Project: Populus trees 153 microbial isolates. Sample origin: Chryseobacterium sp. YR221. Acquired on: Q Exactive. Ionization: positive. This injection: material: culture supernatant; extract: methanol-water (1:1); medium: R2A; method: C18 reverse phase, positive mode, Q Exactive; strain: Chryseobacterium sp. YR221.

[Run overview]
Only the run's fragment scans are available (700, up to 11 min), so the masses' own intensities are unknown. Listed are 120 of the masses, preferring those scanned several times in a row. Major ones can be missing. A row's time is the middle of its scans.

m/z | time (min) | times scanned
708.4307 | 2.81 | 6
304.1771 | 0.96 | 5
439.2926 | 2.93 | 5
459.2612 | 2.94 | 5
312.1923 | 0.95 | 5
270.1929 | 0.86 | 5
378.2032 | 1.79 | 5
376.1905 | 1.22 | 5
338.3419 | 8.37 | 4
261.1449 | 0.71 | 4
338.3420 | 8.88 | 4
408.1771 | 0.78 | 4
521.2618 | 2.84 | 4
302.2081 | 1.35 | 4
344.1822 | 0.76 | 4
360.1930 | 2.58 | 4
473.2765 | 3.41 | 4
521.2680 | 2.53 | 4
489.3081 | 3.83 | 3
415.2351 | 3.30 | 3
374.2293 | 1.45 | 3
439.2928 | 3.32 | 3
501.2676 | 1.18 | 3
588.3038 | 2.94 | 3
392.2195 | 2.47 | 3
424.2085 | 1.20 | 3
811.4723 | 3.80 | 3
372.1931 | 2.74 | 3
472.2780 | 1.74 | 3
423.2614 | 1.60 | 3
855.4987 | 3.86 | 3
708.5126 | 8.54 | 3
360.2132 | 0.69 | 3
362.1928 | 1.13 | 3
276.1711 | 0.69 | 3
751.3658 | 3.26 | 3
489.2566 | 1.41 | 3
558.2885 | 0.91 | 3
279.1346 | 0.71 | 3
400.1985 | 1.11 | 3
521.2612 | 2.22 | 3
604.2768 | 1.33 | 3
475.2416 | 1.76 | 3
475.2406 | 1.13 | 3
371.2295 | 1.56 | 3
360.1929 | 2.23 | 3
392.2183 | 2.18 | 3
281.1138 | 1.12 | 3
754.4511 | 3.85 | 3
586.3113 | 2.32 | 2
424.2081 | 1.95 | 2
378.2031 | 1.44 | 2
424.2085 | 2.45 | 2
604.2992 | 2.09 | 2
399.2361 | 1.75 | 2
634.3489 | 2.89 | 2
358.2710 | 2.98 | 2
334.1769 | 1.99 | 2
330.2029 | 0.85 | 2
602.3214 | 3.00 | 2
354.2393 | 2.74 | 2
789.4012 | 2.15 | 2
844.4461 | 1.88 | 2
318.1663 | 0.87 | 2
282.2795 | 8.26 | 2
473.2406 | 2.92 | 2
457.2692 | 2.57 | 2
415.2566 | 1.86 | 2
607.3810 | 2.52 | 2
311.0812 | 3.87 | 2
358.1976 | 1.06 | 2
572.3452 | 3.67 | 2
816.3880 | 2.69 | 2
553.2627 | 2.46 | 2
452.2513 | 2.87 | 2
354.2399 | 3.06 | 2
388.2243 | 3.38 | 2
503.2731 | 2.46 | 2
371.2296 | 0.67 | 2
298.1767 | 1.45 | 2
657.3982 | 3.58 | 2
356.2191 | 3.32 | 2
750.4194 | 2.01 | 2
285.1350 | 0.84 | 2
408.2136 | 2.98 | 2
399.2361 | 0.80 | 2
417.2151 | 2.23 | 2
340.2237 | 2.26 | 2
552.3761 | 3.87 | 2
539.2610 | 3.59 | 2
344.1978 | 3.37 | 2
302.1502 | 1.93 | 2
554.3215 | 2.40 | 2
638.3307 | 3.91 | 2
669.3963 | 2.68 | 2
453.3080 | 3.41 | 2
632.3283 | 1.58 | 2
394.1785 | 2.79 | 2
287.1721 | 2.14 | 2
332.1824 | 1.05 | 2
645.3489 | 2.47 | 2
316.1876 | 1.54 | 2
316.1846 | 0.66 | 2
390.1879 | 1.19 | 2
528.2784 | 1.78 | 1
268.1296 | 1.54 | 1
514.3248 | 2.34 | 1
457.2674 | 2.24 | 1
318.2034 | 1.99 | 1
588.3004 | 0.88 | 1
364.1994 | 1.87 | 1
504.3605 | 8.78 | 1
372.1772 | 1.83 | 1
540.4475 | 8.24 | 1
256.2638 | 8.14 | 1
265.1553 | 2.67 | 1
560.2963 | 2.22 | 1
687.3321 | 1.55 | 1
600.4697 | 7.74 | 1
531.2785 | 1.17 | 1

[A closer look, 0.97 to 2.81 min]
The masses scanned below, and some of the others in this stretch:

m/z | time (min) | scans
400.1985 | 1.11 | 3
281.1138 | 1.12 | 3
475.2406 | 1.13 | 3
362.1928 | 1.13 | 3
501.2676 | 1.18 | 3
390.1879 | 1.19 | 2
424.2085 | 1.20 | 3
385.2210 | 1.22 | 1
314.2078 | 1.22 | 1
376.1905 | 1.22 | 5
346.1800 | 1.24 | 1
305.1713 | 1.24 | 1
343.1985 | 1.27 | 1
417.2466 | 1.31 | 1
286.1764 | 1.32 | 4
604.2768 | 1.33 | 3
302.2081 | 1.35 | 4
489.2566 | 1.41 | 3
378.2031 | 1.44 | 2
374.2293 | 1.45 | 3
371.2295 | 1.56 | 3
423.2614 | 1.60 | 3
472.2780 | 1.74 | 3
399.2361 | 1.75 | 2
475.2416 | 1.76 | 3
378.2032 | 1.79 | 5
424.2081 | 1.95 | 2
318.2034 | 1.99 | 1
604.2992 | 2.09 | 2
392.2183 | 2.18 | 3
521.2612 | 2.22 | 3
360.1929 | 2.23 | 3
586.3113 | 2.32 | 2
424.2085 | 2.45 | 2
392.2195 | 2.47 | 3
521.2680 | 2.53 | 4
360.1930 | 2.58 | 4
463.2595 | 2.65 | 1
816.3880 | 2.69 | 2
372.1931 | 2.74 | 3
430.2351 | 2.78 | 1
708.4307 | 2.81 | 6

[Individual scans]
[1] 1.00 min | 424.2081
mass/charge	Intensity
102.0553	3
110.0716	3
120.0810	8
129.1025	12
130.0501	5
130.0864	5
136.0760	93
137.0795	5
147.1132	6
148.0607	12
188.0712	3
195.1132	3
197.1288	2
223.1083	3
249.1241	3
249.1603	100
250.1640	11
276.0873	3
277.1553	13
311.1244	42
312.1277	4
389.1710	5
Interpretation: Ion C20H30N3O7+, likely [M+H]+ of C20H29N3O7; structure open.
Candidates for C20H29N3O7 [M+H]+, with the chance of each: Tyr-Leu-Glu, CC(C)CC(NC(=O)C(N)Cc1ccc(O)cc1)C(=O)NC(CCC(=O)O)C(=O)O (0.10); Leu-Tyr-Glu, CC(C)CC(N)C(=O)NC(Cc1ccc(O)cc1)C(=O)NC(CCC(=O)O)C(=O)O (0.04); none of these (0.86)
Peak assignments: 389.1710 C20H25N2O6+ (loss of H2O + NH3); 311.1244 C14H19N2O6+ (loss of C6H11NO); 277.1553 C15H21N2O3+ (loss of C5H9NO4); 249.1603 C14H21N2O2+ (loss of C6H9NO5); 148.0607 C5H10NO4+; 147.1132 C6H15N2O2+; 130.0864 C6H12NO2+; 130.0501 C5H8NO3+

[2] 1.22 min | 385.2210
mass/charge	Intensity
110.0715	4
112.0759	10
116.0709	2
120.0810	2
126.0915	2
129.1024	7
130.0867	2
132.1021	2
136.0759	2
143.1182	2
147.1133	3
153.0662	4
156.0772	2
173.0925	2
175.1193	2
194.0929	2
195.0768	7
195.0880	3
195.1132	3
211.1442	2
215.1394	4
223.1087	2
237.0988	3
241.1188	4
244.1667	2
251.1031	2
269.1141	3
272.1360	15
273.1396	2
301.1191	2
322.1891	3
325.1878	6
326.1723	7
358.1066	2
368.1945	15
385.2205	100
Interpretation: Mass differences fit NH3 to 368.1945. By mass alone: 173.0925 C7H13N2O3+, 156.0772 C6H10N3O2+, 153.0662 C7H9N2O2+, 147.1133 C6H15N2O2+, 143.1182 C7H15N2O+, 132.1021 C6H14NO2+, 130.0867 C6H12NO2+, 126.0915 C7H12NO+, 116.0709 C5H10NO2+, 112.0759 C6H10NO+, 110.0715 C5H8N3+. Tentative formulas, best first: C16H29N6O5+, score 0.12. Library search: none.

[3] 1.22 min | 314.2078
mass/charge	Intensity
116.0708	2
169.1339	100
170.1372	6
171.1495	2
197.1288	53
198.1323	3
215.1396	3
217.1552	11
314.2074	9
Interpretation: Likely Pro-Val-Val, CC(C)C(NC(=O)C(NC(=O)C1CCCN1)C(C)C)C(=O)O or a close isomer (C15H27N3O4, [M+H]+). Class: Polypeptides.
Peak assignments: 314.2074 C15H28N3O4+ precursor; 217.1552 C10H21N2O3+ (loss of C5H7NO); 197.1288 C10H17N2O2+ (loss of C5H11NO2); 169.1339 C9H17N2O+ (loss of C6H11NO3)

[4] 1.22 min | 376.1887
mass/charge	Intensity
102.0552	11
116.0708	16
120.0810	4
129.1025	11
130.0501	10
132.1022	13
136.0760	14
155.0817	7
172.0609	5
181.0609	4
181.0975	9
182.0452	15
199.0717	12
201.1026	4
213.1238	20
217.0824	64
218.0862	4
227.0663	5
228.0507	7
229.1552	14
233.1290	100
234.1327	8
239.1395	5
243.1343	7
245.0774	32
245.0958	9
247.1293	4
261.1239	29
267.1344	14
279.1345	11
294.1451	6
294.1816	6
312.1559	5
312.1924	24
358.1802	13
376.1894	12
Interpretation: Ion formula probably C19H26N3O5+. This scan alone may not settle the call.
Peak assignments: 376.1894 C19H26N3O5+ precursor; 312.1559 C14H22N3O5+ (loss of C5H4); 294.1816 C15H24N3O3+ (loss of C4H2O2); 294.1451 C14H20N3O4+ (loss of C5H6O); 279.1345 C14H19N2O4+ (loss of C5H7NO); 267.1344 C13H19N2O4+ (loss of C6H7NO); 261.1239 C14H17N2O3+ (loss of C5H9NO2); 245.0958 C18H13O+; 243.1343 C11H19N2O4+ (loss of C8H7NO); 239.1395 C12H19N2O3+ (loss of C7H7NO2); 233.1290 C13H17N2O2+ (loss of C6H9NO3); 229.1552 C11H21N2O3+ (loss of C8H5NO2); 227.0663 C9H11N2O5+ (loss of C10H15N); 217.0824 C8H13N2O5+ (loss of C11H13N); 213.1238 C10H17N2O3+ (loss of C9H9NO2); 201.1026 C12H13N2O+ (loss of C7H13NO4); 199.0717 C8H11N2O4+ (loss of C11H15NO); 182.0452 C8H8NO4+ (loss of C11H18N2O); 181.0975 C9H13N2O2+ (loss of C10H13NO3); 181.0609 C8H9N2O3+ (loss of C11H17NO2); 172.0609 C7H10NO4+; 155.0817 C7H11N2O2+; 132.1022 C6H14NO2+; 130.0501 C5H8NO3+; 116.0708 C5H10NO2+; 102.0552 C4H8NO2+

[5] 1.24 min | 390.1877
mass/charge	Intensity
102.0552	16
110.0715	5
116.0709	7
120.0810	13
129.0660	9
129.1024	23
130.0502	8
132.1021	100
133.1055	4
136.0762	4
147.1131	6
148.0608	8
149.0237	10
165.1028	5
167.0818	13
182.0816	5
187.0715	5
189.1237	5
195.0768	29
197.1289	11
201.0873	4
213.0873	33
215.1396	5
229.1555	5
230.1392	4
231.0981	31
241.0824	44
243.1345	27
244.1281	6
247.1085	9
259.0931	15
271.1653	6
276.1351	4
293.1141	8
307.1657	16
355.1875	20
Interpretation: [M+H]+ of C16H27N3O8; a weak lead is Glu-Ile-Glu, CCC(C)C(NC(=O)C(N)CCC(=O)O)C(=O)NC(CCC(=O)O)C(=O)O or something close to it.
Peak assignments: 293.1141 C14H17N2O5+; 271.1653 C13H23N2O4+ (loss of C3H5NO4); 259.0931 C10H15N2O6+ (loss of C6H13NO2); 247.1085 C13H15N2O3+; 243.1345 C11H19N2O4+ (loss of C5H9NO4); 241.0824 C10H13N2O5+ (loss of C6H15NO3); 231.0981 C9H15N2O5+ (loss of C7H13NO3); 230.1392 C11H20NO4+ (loss of C5H8N2O4); 229.1555 C11H21N2O3+ (loss of C5H7NO5); 215.1396 C10H19N2O3+ (loss of C6H9NO5); 213.0873 C9H13N2O4+ (loss of C7H15NO4); 201.0873 C8H13N2O4+ (loss of C8H15NO4); 197.1289 C10H17N2O2+ (loss of C6H11NO6); 195.0768 C9H11N2O3+ (loss of C7H17NO5); 189.1237 C8H17N2O3+; 187.0715 C7H11N2O4+; 182.0816 C9H12NO3+; 167.0818 C8H11N2O2+; 165.1028 C9H13N2O+; 149.0237 C8H5O3+; 148.0608 C5H10NO4+; 147.1131 C6H15N2O2+; 132.1021 C6H14NO2+; 130.0502 C5H8NO3+; 129.0660 C5H9N2O2+; 116.0709 C5H10NO2+; 110.0715 C5H8N3+; 102.0552 C4H8NO2+

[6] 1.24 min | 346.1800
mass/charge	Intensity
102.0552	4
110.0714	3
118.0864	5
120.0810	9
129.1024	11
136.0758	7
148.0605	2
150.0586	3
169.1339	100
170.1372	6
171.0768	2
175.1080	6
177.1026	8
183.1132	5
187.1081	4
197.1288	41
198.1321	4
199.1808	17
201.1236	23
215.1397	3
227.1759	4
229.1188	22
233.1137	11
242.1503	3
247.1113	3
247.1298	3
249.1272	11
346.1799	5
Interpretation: Ion C15H28N3O4S+, likely [M+H]+ of C15H27N3O4S; structure open.
Candidates for C15H27N3O4S [M+H]+, with the chance of each: Pro-Val-Met, CSCCC(NC(=O)C(NC(=O)C1CCCN1)C(C)C)C(=O)O (0.29); none of these (0.71)
Peak assignments: 346.1799 C15H28N3O4S+ precursor; 249.1272 C10H21N2O3S+ (loss of C5H7NO); 229.1188 C10H17N2O4+ (loss of C5H11NS); 201.1236 C9H17N2O3+ (loss of C6H11NOS); 199.1808 C11H23N2O+ (loss of C4H5NO3S); 197.1288 C10H17N2O2+ (loss of C5H11NO2S); 183.1132 C9H15N2O2+ (loss of C6H13NO2S); 177.1026 C10H13N2O+; 175.1080 C7H15N2O3+ (loss of C8H13NOS); 169.1339 C9H17N2O+ (loss of C6H11NO3S); 118.0864 C5H12NO2+

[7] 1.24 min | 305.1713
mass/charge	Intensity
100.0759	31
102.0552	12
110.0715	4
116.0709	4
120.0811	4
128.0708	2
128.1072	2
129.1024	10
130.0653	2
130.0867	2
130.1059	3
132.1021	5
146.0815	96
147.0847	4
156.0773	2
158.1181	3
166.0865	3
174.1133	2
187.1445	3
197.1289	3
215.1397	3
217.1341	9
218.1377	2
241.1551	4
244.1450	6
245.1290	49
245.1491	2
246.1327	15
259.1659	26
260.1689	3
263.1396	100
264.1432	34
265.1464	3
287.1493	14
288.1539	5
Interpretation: Ion formula probably C13H25N2O6+. This scan alone may not settle the call.

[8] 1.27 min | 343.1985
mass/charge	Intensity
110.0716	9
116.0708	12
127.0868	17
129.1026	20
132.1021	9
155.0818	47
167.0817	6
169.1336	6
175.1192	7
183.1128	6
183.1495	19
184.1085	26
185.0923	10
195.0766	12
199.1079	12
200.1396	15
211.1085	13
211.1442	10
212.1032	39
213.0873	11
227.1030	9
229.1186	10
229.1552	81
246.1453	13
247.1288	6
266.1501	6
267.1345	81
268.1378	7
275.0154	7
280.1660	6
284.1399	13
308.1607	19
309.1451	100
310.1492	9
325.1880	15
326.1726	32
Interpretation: Ion C15H27N4O5+, likely [M+H]+ of C15H26N4O5; structure open.
Peak assignments: 326.1726 C15H24N3O5+ (loss of NH3); 325.1880 C15H25N4O4+ (loss of H2O); 308.1607 C15H22N3O4+ (loss of H2O + NH3); 280.1660 C14H22N3O3+ (loss of CH5NO2); 267.1345 C13H19N2O4+ (loss of C2H8N2O); 266.1501 C13H20N3O3+ (loss of C2H7NO2); 247.1288 C10H19N2O5+ (loss of C5H8N2); 246.1453 C10H20N3O4+ (loss of C5H7NO); 229.1552 C11H21N2O3+ (loss of C4H6N2O2); 229.1186 C10H17N2O4+ (loss of C5H10N2O); 227.1030 C10H15N2O4+ (loss of C5H12N2O); 213.0873 C9H13N2O4+ (loss of C6H14N2O); 212.1032 C9H14N3O3+ (loss of C6H13NO2); 211.1442 C11H19N2O2+ (loss of C4H8N2O3); 211.1085 C10H15N2O3+ (loss of C5H12N2O2); 200.1396 C9H18N3O2+ (loss of C6H9NO3); 199.1079 C9H15N2O3+ (loss of C6H12N2O2); 195.0766 C9H11N2O3+ (loss of C6H16N2O2); 185.0923 C8H13N2O3+ (loss of C7H14N2O2); 184.1085 C8H14N3O2+ (loss of C7H13NO3); 183.1495 C10H19N2O+ (loss of C5H8N2O4); 183.1128 C9H15N2O2+ (loss of C6H12N2O3); 175.1192 C6H15N4O2+ (loss of C9H12O3); 169.1336 C9H17N2O+ (loss of C6H10N2O4); 167.0817 C8H11N2O2+ (loss of C7H16N2O3); 155.0818 C7H11N2O2+ (loss of C8H16N2O3); 132.1021 C6H14NO2+; 127.0868 C6H11N2O+; 116.0708 C5H10NO2+; 110.0716 C5H8N3+

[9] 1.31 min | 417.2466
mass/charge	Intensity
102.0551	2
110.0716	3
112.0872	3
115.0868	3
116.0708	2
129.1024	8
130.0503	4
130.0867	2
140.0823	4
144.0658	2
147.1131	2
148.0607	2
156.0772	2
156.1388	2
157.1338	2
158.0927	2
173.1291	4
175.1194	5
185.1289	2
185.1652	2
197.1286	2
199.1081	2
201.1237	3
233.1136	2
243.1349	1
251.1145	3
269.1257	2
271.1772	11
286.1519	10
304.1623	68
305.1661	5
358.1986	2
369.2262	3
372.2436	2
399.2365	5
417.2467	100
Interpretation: Ion formula probably C17H33N6O6+.
Peak assignments: 417.2467 C17H33N6O6+ precursor; 399.2365 C17H31N6O5+ (loss of H2O); 304.1623 C11H22N5O5+ (loss of C6H11NO); 286.1519 C11H20N5O4+ (loss of C6H13NO2); 271.1772 C12H23N4O3+ (loss of C5H10N2O3); 175.1194 C6H15N4O2+; 173.1291 C8H17N2O2+; 140.0823 C6H10N3O+; 130.0503 C5H8NO3+; 115.0868 C5H11N2O+; 112.0872 C5H10N3+

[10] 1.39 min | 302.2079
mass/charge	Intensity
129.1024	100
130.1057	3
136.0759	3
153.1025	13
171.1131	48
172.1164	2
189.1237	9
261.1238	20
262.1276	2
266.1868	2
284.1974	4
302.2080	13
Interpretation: Ion C14H28N3O4+, likely [M+H]+ of C14H27N3O4; structure open.
Candidates for C14H27N3O4 [M+H]+, with the chance of each: CC(=O)NC(CCCCN)C(=O)NC(CC(C)C)C(=O)O (in silico) (0.08); CCC(C)C(NC(=O)C(CCCCN)NC(C)=O)C(=O)O (in silico) (0.03); none of these (0.89)
Peak assignments: 302.2080 C14H28N3O4+ precursor; 189.1237 C8H17N2O3+ (loss of C6H11NO); 171.1131 C8H15N2O2+ (loss of C6H13NO2); 153.1025 C8H13N2O+ (loss of C6H15NO3)

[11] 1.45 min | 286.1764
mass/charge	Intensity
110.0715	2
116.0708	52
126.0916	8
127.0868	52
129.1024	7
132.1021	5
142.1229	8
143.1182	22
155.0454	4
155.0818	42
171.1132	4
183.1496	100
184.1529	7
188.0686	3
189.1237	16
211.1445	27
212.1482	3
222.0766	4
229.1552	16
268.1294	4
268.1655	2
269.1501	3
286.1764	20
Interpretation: Ion C13H24N3O4+, likely [M+H]+ of C13H23N3O4; structure open. This scan alone may not settle the call.
Candidates for C13H23N3O4 [M+H]+, with the chance of each: Gly-Pro-Ile, CCC(C)C(NC(=O)C1CCCN1C(=O)CN)C(=O)O (0.07); Gly-Pro-Leu, CC(C)CC(NC(=O)C1CCCN1C(=O)CN)C(=O)O (0.03); none of these (0.90)
Peak assignments: 286.1764 C13H24N3O4+ precursor; 229.1552 C11H21N2O3+ (loss of C2H3NO); 211.1445 C11H19N2O2+ (loss of C2H5NO2); 189.1237 C8H17N2O3+ (loss of C5H7NO); 183.1496 C10H19N2O+ (loss of C3H5NO3); 171.1132 C8H15N2O2+ (loss of C5H9NO2); 155.0818 C7H11N2O2+ (loss of C6H13NO2); 143.1182 C7H15N2O+ (loss of C6H9NO3); 142.1229 C8H16NO+ (loss of C5H8N2O3); 132.1021 C6H14NO2+ (loss of C7H10N2O2); 127.0868 C6H11N2O+ (loss of C7H13NO3); 126.0916 C7H12NO+ (loss of C6H12N2O3); 116.0708 C5H10NO2+ (loss of C8H14N2O2)

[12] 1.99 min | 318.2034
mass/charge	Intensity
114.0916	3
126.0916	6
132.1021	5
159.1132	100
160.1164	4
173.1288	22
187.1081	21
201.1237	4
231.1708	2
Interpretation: Ion C14H28N3O5+, likely [M+H]+ of C14H27N3O5; structure open. Class: Carboxylic acids and derivatives.
Candidates for C14H27N3O5 [M+H]+, with the chance of each: Ser-Val-Leu, CC(C)CC(NC(=O)C(NC(=O)C(N)CO)C(C)C)C(=O)O (0.25); Ser-Val-Ile, CCC(C)C(NC(=O)C(NC(=O)C(N)CO)C(C)C)C(=O)O (0.12); none of these (0.63)
Peak assignments: 201.1237 C9H17N2O3+ (loss of C5H11NO2); 187.1081 C8H15N2O3+ (loss of C6H13NO2); 173.1288 C8H17N2O2+ (loss of C6H11NO3); 159.1132 C7H15N2O2+ (loss of C7H13NO3); 132.1021 C6H14NO2+ (loss of C8H14N2O3); 126.0916 C7H12NO+ (loss of C7H16N2O4)

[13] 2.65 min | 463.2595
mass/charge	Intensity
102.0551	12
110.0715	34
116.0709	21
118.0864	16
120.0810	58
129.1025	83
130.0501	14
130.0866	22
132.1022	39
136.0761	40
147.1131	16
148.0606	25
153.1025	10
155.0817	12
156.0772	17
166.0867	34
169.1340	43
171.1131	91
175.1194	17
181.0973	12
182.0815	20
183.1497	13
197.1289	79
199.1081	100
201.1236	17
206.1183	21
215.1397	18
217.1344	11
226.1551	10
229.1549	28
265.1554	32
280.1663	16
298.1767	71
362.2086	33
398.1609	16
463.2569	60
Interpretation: By mass alone: 171.1131 C8H15N2O2+, 169.1340 C9H17N2O+, 166.0867 C9H12NO2+, 156.0772 C6H10N3O2+, 155.0817 C7H11N2O2+, 153.1025 C8H13N2O+, 148.0606 C5H10NO4+, 147.1131 C6H15N2O2+, 132.1022 C6H14NO2+, 130.0866 C6H12NO2+, 130.0501 C5H8NO3+, 118.0864 C5H12NO2+, 116.0709 C5H10NO2+, 110.0715 C5H8N3+, 102.0551 C4H8NO2+. Tentative formulas, best first: C20H39N4O6S+, score 0.30. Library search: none.

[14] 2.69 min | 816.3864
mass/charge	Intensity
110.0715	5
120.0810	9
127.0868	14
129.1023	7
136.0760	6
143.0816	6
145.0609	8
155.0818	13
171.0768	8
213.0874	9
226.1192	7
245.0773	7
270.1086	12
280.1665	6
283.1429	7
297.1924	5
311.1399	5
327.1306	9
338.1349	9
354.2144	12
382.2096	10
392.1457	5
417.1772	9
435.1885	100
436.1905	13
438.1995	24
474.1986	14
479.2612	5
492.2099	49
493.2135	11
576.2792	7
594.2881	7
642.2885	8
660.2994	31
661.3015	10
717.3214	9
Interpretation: By mass alone: 171.0768 C7H11N2O3+, 155.0818 C7H11N2O2+, 145.0609 C5H9N2O3+, 143.0816 C6H11N2O2+, 127.0868 C6H11N2O+, 110.0715 C5H8N3+. Formula: undetermined. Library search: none.

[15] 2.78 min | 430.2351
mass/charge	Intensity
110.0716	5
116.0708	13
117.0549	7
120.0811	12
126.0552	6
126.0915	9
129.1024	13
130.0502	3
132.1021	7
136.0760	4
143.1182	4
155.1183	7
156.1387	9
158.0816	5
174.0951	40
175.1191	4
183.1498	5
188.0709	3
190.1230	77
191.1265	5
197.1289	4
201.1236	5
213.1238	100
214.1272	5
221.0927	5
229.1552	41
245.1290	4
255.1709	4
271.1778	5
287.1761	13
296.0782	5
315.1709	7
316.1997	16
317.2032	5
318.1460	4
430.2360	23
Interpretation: By mass alone: 156.1387 C9H18NO+, 155.1183 C8H15N2O+, 132.1021 C6H14NO2+, 126.0915 C7H12NO+, 126.0552 C6H8NO2+, 117.0549 C5H9O3+, 116.0708 C5H10NO2+, 110.0716 C5H8N3+. Formula: undetermined. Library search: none.

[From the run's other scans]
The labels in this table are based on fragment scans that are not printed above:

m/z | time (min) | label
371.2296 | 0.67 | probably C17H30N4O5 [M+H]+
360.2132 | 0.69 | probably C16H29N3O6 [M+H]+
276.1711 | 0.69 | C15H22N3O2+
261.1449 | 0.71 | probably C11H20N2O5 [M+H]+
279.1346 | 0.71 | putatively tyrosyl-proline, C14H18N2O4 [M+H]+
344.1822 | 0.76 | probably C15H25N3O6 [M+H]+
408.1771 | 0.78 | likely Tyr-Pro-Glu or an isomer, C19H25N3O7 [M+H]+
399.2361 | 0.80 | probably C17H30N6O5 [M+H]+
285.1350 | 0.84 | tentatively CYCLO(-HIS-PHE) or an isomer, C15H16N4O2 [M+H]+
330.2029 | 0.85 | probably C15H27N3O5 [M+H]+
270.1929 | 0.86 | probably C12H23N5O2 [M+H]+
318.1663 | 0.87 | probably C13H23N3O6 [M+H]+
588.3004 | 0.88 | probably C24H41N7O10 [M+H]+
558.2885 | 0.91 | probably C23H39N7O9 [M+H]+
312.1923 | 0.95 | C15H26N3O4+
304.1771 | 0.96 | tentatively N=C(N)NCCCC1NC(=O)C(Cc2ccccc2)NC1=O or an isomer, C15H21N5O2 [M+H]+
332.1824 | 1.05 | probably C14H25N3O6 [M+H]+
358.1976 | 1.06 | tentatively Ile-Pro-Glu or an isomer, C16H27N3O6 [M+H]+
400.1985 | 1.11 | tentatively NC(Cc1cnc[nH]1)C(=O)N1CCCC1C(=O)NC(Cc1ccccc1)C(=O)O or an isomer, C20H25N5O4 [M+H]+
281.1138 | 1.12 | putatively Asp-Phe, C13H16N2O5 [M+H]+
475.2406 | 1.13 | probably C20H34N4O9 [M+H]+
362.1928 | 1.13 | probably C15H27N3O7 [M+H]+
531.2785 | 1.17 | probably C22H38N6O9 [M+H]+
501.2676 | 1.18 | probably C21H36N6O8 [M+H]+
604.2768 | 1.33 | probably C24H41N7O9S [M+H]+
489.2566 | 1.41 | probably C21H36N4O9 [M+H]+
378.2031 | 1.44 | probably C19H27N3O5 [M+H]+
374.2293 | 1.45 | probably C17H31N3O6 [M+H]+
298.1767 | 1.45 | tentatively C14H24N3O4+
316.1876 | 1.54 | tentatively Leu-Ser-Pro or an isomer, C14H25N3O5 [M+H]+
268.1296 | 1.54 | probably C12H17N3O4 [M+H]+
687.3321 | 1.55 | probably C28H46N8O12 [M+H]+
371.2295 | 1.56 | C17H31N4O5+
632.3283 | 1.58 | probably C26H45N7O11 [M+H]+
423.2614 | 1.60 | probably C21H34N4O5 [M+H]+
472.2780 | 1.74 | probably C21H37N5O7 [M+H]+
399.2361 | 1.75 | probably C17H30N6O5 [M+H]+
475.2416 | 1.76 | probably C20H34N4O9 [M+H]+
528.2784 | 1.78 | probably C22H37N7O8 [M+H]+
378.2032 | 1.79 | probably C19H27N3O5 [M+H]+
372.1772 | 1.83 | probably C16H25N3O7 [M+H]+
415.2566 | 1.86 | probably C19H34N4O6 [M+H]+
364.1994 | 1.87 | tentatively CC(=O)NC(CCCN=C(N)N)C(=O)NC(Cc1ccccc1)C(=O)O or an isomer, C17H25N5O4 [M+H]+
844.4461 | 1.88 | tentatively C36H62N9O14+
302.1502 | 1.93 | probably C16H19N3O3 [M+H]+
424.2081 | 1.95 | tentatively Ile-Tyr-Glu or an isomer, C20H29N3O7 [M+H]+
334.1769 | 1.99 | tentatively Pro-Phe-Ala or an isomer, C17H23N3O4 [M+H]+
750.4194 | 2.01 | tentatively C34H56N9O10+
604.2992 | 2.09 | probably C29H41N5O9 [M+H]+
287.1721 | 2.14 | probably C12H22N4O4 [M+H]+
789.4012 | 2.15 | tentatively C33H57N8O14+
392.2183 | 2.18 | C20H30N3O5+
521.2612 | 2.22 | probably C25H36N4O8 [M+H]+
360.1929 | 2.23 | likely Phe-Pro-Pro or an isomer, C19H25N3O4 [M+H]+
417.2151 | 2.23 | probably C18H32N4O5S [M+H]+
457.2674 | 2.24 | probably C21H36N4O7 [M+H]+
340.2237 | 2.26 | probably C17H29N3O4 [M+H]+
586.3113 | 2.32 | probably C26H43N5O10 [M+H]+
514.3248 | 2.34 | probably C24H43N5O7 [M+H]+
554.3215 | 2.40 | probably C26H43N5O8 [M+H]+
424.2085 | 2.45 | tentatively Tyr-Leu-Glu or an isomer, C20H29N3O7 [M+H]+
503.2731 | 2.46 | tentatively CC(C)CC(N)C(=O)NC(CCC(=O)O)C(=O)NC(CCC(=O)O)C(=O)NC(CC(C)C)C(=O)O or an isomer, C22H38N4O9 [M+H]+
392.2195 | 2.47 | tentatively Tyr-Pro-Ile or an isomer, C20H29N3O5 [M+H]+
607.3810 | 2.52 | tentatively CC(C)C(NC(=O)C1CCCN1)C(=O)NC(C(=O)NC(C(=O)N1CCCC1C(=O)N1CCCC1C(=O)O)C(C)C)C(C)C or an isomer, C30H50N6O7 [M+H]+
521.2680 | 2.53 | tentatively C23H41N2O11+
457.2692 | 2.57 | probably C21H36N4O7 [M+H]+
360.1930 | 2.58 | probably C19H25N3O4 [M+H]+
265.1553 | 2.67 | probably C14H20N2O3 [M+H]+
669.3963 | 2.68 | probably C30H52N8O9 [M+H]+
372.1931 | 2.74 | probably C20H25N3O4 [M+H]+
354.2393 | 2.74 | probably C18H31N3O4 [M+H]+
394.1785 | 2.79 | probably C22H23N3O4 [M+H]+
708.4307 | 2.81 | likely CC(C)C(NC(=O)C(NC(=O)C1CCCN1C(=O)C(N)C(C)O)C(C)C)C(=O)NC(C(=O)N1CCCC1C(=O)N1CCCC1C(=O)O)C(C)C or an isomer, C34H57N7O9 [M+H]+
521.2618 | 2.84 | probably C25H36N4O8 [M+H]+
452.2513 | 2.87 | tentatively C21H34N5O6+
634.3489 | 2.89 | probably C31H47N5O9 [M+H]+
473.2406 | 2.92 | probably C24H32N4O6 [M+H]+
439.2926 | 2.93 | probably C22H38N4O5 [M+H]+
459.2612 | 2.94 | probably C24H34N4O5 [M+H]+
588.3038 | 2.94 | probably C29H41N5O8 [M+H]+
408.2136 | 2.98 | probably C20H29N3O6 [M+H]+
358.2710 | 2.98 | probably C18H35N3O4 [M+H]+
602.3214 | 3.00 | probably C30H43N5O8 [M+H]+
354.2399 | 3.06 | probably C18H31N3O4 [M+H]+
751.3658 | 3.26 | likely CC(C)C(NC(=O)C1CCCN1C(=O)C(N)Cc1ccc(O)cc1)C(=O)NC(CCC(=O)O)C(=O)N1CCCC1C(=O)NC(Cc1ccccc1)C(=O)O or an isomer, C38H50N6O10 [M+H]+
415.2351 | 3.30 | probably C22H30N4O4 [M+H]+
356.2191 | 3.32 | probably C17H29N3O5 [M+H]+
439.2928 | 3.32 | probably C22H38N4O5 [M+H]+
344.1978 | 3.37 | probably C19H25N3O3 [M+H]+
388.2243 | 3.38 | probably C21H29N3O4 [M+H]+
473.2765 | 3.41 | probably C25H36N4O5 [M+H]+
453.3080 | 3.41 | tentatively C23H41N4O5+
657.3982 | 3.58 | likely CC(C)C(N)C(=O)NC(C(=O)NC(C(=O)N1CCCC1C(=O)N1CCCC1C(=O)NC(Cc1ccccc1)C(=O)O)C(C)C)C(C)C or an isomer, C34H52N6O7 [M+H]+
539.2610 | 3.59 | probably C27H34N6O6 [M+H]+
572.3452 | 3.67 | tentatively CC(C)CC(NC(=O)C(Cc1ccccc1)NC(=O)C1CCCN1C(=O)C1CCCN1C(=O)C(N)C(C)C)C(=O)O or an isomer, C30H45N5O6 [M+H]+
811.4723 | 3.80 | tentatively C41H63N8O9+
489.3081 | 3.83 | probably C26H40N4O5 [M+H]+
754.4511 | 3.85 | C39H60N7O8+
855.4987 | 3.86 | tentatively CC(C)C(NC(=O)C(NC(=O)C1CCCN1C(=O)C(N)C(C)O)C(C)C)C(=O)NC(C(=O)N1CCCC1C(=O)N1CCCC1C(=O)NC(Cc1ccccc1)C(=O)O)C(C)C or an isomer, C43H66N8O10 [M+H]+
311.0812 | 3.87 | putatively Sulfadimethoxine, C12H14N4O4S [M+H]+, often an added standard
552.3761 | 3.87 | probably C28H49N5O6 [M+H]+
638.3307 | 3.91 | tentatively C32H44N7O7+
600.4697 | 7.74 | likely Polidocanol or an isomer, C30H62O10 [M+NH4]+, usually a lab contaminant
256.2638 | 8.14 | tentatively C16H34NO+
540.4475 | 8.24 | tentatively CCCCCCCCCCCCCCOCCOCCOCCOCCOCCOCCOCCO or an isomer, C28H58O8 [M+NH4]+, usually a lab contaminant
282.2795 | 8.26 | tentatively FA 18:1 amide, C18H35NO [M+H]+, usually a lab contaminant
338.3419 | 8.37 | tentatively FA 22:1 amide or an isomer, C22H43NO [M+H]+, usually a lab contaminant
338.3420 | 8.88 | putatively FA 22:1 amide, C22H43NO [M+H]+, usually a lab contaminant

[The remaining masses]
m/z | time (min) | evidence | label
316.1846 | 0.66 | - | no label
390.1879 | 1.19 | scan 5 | tentatively Glu-Ile-Glu or an isomer, C16H27N3O8 [M+H]+
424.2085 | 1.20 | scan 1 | probably C20H29N3O7 [M+H]+
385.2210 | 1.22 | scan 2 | no label
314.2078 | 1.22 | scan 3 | likely Pro-Val-Val or an isomer, C15H27N3O4 [M+H]+
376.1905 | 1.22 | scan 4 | tentatively C19H26N3O5+
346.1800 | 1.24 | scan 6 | probably C15H27N3O4S [M+H]+
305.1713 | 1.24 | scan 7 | tentatively C13H25N2O6+
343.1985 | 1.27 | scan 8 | probably C15H26N4O5 [M+H]+
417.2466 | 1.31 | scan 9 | tentatively C17H33N6O6+
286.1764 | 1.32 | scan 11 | probably C13H23N3O4 [M+H]+
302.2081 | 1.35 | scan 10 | probably C14H27N3O4 [M+H]+
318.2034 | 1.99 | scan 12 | probably C14H27N3O5 [M+H]+
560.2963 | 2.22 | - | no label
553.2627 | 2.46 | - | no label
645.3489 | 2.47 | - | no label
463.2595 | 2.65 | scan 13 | no label
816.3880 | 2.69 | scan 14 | no label
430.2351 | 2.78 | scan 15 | no label
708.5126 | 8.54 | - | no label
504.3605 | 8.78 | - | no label